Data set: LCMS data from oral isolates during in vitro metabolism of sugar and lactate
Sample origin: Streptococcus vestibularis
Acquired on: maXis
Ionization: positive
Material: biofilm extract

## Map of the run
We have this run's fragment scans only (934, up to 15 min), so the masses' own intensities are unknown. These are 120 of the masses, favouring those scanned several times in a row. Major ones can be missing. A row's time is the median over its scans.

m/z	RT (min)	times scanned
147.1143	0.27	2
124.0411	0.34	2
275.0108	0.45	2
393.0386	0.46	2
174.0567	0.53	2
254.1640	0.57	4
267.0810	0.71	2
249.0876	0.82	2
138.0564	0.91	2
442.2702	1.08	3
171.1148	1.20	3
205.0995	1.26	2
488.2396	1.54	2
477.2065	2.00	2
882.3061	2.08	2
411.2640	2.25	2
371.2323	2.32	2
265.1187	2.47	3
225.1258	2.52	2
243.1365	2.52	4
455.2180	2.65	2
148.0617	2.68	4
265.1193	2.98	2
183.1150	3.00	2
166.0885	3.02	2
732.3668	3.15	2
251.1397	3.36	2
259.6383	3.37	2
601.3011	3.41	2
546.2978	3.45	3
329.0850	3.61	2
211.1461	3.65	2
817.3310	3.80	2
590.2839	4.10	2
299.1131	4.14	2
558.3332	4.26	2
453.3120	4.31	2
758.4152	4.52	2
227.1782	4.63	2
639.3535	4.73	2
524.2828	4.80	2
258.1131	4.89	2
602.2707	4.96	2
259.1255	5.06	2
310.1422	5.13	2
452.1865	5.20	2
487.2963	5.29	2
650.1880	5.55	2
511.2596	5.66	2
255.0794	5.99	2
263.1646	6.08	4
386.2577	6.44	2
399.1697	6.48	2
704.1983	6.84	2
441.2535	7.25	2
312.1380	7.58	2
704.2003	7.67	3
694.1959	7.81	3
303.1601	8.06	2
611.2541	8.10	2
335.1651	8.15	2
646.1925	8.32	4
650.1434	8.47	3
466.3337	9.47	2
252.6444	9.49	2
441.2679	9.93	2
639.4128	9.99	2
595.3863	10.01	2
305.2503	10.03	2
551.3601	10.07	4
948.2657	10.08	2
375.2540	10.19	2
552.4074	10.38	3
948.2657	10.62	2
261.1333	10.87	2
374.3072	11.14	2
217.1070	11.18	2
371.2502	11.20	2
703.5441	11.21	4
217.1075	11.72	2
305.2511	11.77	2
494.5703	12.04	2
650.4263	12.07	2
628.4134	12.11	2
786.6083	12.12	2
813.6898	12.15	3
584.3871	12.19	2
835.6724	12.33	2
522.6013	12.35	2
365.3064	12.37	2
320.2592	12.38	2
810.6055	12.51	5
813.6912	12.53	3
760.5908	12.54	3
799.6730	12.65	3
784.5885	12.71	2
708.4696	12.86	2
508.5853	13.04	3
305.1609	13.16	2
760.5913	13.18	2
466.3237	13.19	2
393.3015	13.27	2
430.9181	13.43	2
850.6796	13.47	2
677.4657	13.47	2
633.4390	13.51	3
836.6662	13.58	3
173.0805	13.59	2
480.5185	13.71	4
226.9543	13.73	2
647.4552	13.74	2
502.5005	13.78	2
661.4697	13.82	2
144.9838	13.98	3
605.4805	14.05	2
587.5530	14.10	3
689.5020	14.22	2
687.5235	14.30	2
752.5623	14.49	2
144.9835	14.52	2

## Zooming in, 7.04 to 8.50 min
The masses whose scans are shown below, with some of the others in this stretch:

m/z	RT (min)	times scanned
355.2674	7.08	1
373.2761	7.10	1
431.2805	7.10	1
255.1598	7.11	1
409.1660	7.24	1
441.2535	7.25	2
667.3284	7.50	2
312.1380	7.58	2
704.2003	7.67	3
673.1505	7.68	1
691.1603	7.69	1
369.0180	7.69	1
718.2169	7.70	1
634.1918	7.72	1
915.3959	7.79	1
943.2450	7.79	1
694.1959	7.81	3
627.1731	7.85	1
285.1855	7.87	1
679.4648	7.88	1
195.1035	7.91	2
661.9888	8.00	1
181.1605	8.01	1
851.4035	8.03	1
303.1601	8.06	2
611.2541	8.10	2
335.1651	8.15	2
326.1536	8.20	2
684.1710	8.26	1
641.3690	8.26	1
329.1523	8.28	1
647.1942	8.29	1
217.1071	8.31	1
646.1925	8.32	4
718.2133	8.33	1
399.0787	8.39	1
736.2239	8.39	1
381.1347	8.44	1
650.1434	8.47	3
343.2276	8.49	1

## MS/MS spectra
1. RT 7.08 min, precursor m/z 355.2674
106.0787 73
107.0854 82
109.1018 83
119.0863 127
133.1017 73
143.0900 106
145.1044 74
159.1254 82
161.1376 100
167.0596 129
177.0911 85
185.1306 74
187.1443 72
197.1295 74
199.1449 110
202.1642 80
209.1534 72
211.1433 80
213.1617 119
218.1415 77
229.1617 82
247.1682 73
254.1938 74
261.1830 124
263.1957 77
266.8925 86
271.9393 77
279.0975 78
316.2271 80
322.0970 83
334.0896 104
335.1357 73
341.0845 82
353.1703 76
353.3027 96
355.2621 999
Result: Ion formula probably C24H35O2+. A better scan would help confirm this.

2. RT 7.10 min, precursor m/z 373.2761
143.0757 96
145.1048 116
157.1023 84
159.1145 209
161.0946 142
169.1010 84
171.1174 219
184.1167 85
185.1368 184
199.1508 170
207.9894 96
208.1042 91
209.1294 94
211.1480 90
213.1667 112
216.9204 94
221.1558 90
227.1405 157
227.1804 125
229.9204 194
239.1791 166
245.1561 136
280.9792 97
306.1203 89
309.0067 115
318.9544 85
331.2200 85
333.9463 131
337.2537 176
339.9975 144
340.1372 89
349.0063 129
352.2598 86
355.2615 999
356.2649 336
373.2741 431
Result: Ion formula C24H37O3+; adduct and structure open. Confidence 0.97. Likely class: Steroids and steroid derivatives.
Peak assignments:
- 157.1023 C12H13+
- 161.0946 C11H13O+
- 169.1010 C13H13+
- 171.1174 C13H15+
- 211.1480 C16H19+ loss of C8H18O3
- 227.1405 C16H19O+ loss of C8H18O2
- 227.1804 C17H23+ loss of C7H14O3
- 239.1791 C18H23+ loss of C6H14O3
- 337.2537 C24H33O+ loss of 2 H2O
- 355.2615 C24H35O2+ loss of H2O
- 373.2741 precursor

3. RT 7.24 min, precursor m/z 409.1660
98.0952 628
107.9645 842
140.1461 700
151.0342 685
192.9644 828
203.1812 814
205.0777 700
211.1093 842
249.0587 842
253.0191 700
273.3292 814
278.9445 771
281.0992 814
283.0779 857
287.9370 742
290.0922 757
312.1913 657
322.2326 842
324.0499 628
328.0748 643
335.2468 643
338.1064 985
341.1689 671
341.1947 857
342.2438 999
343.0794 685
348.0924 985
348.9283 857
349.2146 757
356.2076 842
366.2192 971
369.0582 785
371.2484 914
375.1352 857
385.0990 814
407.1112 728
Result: Ion formula probably C22H26NaO6+. Another ion of the same compound would help confirm this. Much of the strong signal is not assigned to this ion.

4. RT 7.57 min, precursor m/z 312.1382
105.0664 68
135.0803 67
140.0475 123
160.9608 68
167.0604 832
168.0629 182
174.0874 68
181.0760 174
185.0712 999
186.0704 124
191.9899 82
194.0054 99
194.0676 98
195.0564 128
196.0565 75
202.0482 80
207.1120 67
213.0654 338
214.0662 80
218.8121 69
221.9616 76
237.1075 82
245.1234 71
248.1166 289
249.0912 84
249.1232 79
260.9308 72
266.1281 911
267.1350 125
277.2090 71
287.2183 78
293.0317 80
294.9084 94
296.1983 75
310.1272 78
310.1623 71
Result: Likely formula C17H17N3O3 ([M+H]+, ion C17H18N3O3+). A better scan would help confirm this. Confidence 0.73.
Chance of each structure for C17H17N3O3 [M+H]+:
- CC(C)C(NC(=O)c1cc2c(cn1)[nH]c1ccccc12)C(=O)O: 0.13
- not listed: 0.87
Peak assignments:
- 105.0664 C3H9N2O2+
- 135.0803 C9H11O+ loss of C8H7N3O2
- 140.0475 C10H6N+ loss of C7H12N2O3
- 167.0604 C11H7N2+ loss of C6H11NO3
- 174.0874 C6H12N3O3+ loss of C11H6
- 181.0760 C12H9N2+ loss of C5H9NO3
- 185.0712 C11H9N2O+ loss of C6H9NO2
- 195.0564 C12H7N2O+ loss of C5H11NO2
- 202.0482 C11H8NO3+ loss of C6H10N2
- 207.1120 C11H15N2O2+ loss of C6H3NO
- 213.0654 C12H9N2O2+ loss of C5H9NO
- 248.1166 C16H14N3+ loss of CH2O2 + H2O
- 266.1281 C16H16N3O+ loss of CH2O2

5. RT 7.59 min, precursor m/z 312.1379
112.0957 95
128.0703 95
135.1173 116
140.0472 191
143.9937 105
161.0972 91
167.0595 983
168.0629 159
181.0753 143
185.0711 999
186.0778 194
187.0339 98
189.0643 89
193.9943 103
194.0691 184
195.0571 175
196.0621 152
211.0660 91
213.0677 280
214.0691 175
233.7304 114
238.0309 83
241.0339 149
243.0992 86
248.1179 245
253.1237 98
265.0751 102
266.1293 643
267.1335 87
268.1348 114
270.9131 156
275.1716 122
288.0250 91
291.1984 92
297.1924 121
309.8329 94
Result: [M+H]+ of C17H17N3O3; best candidate, uncertain: CC(C)C(NC(=O)c1cc2c(cn1)[nH]c1ccccc12)C(=O)O. Confidence 0.53.
Chance of each structure for C17H17N3O3 [M+H]+:
- CC(C)C(NC(=O)c1cc2c(cn1)[nH]c1ccccc12)C(=O)O: 0.53
- CC(C)C(NC(=O)c1nccc2c1[nH]c1ccccc12)C(=O)O (in silico): 0.05
- not listed: 0.42
Peak assignments:
- 128.0703 C6H10NO2+ loss of C11H8N2O
- 161.0972 C11H13O+ loss of C6H5N3O2
- 167.0595 C11H7N2+ loss of C6H11NO3
- 181.0753 C12H9N2+ loss of C5H9NO3
- 185.0711 C11H9N2O+ loss of C6H9NO2
- 189.0643 C10H9N2O2+ loss of C7H9NO
- 194.0691 C12H8N3+ loss of C5H10O3
- 195.0571 C12H7N2O+ loss of C5H11NO2
- 213.0677 C12H9N2O2+ loss of C5H9NO
- 243.0992 C15H15O3+ loss of C2H3N3
- 248.1179 C16H14N3+ loss of CH2O2 + H2O
- 266.1293 C16H16N3O+ loss of CH2O2

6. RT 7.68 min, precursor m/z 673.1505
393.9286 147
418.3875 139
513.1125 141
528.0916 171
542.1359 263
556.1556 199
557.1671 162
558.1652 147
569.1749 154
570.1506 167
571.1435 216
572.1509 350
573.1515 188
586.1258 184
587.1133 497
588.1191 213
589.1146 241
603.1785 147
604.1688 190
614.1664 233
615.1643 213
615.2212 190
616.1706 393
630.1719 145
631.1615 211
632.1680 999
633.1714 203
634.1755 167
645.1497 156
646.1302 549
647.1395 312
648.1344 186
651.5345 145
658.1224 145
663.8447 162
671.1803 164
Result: Mass differences fit HCN to 646.1302, CO to 645.1497.

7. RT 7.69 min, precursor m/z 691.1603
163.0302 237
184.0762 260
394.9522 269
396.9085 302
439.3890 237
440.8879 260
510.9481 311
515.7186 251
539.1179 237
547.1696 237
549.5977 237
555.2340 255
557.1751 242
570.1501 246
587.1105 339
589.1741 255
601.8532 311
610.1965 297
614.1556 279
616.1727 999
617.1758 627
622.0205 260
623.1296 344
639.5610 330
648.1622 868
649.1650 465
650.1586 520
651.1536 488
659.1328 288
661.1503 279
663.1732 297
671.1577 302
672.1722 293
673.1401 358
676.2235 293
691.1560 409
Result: Mass differences fit H2O to 673.1401, CH2O to 661.1503, CH4O to 659.1328.

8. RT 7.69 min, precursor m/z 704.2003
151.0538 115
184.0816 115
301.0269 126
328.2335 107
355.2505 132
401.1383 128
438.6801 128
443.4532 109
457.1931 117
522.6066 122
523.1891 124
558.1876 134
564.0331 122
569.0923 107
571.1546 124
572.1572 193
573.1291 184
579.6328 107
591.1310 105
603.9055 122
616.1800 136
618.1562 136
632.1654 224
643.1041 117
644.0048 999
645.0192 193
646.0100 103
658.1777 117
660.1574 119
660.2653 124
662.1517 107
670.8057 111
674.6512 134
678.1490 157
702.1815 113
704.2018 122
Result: Mass differences fit C3H6 to 662.1517, C5H8O4 to 572.1572.

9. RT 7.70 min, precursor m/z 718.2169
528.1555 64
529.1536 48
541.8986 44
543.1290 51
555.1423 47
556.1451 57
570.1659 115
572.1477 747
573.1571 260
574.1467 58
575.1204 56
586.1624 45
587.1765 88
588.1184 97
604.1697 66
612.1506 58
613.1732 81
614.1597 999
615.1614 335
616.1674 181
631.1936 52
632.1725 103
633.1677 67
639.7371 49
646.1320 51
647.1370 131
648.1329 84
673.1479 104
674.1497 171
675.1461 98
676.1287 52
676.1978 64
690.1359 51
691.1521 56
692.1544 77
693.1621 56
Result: Formula candidates: C37H36NO14+ 0.13.

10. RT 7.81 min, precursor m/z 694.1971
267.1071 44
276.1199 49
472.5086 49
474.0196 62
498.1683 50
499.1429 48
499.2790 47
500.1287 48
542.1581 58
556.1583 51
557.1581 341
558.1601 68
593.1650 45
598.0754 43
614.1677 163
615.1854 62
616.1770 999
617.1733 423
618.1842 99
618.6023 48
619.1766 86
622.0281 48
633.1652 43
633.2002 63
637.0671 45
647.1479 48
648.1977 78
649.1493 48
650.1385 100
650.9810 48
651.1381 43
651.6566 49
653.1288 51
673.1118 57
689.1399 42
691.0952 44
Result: Formula candidates: C31H36NO17+ 0.19.

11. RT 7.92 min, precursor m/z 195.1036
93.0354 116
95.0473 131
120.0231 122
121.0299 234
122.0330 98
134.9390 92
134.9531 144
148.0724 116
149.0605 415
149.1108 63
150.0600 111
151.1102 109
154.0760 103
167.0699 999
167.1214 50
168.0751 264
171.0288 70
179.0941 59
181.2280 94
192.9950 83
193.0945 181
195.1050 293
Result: Likely formula C11H14O3 ([M+H]+, ion C11H15O3+). Confidence 0.81.
Chance of each structure for C11H14O3 [M+H]+:
- Butyl paraben, CCCCOC(=O)c1ccc(O)cc1: 0.11
- Ethyl 4-ethoxybenzoate, CCOC(=O)c1ccc(OCC)cc1: 0.04
- not listed: 0.85
Peak assignments:
- 95.0473 C6H7O+ loss of C5H8O2
- 121.0299 C7H5O2+ loss of C4H10O
- 149.0605 C9H9O2+ loss of C2H6O
- 151.1102 C10H15O+ loss of CO2
- 167.0699 C9H11O3+ loss of C2H4

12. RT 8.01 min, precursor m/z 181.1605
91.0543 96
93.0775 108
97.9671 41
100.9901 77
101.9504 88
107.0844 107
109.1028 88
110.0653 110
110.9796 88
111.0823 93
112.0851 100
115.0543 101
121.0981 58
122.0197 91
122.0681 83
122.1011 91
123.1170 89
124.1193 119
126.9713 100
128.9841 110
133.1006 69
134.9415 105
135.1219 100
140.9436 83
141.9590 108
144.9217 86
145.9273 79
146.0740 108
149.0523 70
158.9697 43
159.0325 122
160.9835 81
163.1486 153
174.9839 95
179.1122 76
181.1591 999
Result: Ion formula C12H21O+; adduct and structure open. A better scan would help confirm this.

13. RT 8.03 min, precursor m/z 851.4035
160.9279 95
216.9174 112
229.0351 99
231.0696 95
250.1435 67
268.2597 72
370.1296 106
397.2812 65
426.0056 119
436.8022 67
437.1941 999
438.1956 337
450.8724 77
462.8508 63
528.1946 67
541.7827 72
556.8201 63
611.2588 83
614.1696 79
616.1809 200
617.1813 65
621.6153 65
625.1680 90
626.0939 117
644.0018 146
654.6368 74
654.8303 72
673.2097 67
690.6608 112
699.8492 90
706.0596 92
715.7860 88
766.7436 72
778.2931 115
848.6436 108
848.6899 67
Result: Ion formula probably C48H60NaO12+. A better scan would help confirm this. Confidence 0.72.
Peak assignments:
- 229.0351 C9H9O7+
- 231.0696 C6H15O9+
- 625.1680 C33H30NaO11+

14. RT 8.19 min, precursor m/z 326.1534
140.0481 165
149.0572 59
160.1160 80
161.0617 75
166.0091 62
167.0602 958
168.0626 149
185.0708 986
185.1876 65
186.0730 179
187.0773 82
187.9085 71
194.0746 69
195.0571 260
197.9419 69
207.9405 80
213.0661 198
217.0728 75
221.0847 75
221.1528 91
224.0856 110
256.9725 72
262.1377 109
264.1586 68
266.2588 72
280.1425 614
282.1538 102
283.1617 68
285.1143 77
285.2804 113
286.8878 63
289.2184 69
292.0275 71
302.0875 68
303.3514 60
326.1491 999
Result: Likely formula C18H19N3O3 ([M+H]+, ion C18H20N3O3+). Confidence 0.81.
Peak assignments:
- 140.0481 C10H6N+ loss of C8H14N2O3
- 167.0602 C11H7N2+ loss of C7H13NO3
- 185.0708 C11H9N2O+ loss of C7H11NO2
- 195.0571 C12H7N2O+ loss of C6H13NO2
- 213.0661 C12H9N2O2+ loss of C6H11NO
- 280.1425 C17H18N3O+ loss of CH2O2
- 326.1491 precursor

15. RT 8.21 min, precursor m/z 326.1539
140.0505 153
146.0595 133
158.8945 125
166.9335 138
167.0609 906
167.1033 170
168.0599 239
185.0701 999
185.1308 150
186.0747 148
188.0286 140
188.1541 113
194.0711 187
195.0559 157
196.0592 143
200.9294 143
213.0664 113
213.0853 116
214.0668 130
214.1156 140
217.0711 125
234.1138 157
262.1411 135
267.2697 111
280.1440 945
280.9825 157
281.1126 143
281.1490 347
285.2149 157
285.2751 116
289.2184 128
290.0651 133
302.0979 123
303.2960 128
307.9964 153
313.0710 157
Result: Likely formula C18H19N3O3 ([M+H]+, ion C18H20N3O3+). A better scan would help confirm this. Confidence 0.76.
Peak assignments:
- 140.0505 C10H6N+ loss of C8H14N2O3
- 146.0595 C9H8NO+ loss of C9H12N2O2
- 167.0609 C11H7N2+ loss of C7H13NO3
- 185.0701 C11H9N2O+ loss of C7H11NO2
- 185.1308 C14H17+ loss of C4H3N3O3
- 194.0711 C12H8N3+ loss of C6H12O3
- 195.0559 C12H7N2O+ loss of C6H13NO2
- 213.0664 C12H9N2O2+ loss of C6H11NO
- 234.1138 C13H16NO3+ loss of C5H4N2
- 280.1440 C17H18N3O+ loss of CH2O2

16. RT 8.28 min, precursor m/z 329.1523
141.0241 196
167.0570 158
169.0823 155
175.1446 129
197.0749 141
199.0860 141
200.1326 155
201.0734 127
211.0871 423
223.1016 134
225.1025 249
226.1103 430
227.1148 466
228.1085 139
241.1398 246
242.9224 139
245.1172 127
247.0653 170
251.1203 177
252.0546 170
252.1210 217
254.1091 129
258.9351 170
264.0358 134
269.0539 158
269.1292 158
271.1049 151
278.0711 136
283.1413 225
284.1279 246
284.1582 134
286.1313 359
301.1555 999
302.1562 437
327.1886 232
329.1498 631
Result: Ion formula probably C18H21N2O4+. Confidence 0.54.
Peak assignments:
- 199.0860 C12H11N2O+ loss of C6H10O3
- 211.0871 C13H11N2O+ loss of C5H10O3
- 225.1025 C14H13N2O+ loss of C4H8O3
- 245.1172 C15H17O3+ loss of C3H4N2O
- 251.1203 C16H15N2O+ loss of C2H6O3
- 252.1210 C13H18NO4+ loss of C5H3N
- 269.1292 C16H17N2O2+ loss of C2H4O2
- 271.1049 C15H15N2O3+ loss of C3H6O
- 283.1413 C17H19N2O2+ loss of CH2O2
- 284.1279 C17H18NO3+ loss of CH3NO
- 301.1555 C17H21N2O3+ loss of CO
- 329.1498 precursor

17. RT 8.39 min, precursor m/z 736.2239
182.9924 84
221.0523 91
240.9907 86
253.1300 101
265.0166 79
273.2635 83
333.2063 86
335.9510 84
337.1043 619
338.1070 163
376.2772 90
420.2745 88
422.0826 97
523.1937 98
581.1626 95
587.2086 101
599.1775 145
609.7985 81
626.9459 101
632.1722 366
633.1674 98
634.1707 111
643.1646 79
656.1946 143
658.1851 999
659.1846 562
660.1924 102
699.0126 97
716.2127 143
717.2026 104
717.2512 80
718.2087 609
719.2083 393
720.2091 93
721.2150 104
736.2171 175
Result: Mass differences fit H2O to 718.2087, HF to 716.2127.

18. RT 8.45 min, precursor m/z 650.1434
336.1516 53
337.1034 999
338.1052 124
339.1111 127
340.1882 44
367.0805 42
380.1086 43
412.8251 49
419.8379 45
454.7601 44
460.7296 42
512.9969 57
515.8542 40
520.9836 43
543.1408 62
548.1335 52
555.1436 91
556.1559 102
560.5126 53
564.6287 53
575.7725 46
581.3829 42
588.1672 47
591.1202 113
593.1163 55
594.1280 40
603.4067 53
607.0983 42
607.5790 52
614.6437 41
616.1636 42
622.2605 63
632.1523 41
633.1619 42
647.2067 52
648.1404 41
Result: Formula candidates: C25H32NO17S+ 0.18.

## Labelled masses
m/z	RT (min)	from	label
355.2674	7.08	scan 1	tentatively C24H35O2+
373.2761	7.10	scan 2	C24H37O3+
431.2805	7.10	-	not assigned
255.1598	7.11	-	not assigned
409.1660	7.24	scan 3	tentatively C22H26NaO6+ (the spectrum may be mixed)
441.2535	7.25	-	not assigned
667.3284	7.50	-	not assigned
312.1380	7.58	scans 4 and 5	tentatively CC(C)C(NC(=O)c1cc2c(cn1)[nH]c1ccccc12)C(=O)O, C17H17N3O3 [M+H]+
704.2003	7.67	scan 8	not assigned
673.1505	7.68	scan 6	not assigned
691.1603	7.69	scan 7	not assigned
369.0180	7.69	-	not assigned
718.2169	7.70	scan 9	not assigned
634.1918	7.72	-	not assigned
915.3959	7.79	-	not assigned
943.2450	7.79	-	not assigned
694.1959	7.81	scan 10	not assigned
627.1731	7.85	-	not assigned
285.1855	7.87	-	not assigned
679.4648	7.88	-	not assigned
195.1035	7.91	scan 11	probably C11H14O3 [M+H]+
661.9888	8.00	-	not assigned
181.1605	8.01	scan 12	probably C12H21O+
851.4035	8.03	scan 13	tentatively C48H60NaO12+
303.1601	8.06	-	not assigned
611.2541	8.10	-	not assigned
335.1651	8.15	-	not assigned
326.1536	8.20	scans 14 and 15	probably C18H19N3O3 [M+H]+
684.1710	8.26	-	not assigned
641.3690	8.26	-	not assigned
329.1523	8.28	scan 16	tentatively C18H21N2O4+
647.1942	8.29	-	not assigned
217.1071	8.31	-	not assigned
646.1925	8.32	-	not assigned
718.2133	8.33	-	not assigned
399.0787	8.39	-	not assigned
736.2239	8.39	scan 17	not assigned
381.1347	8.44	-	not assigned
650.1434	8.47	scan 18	not assigned
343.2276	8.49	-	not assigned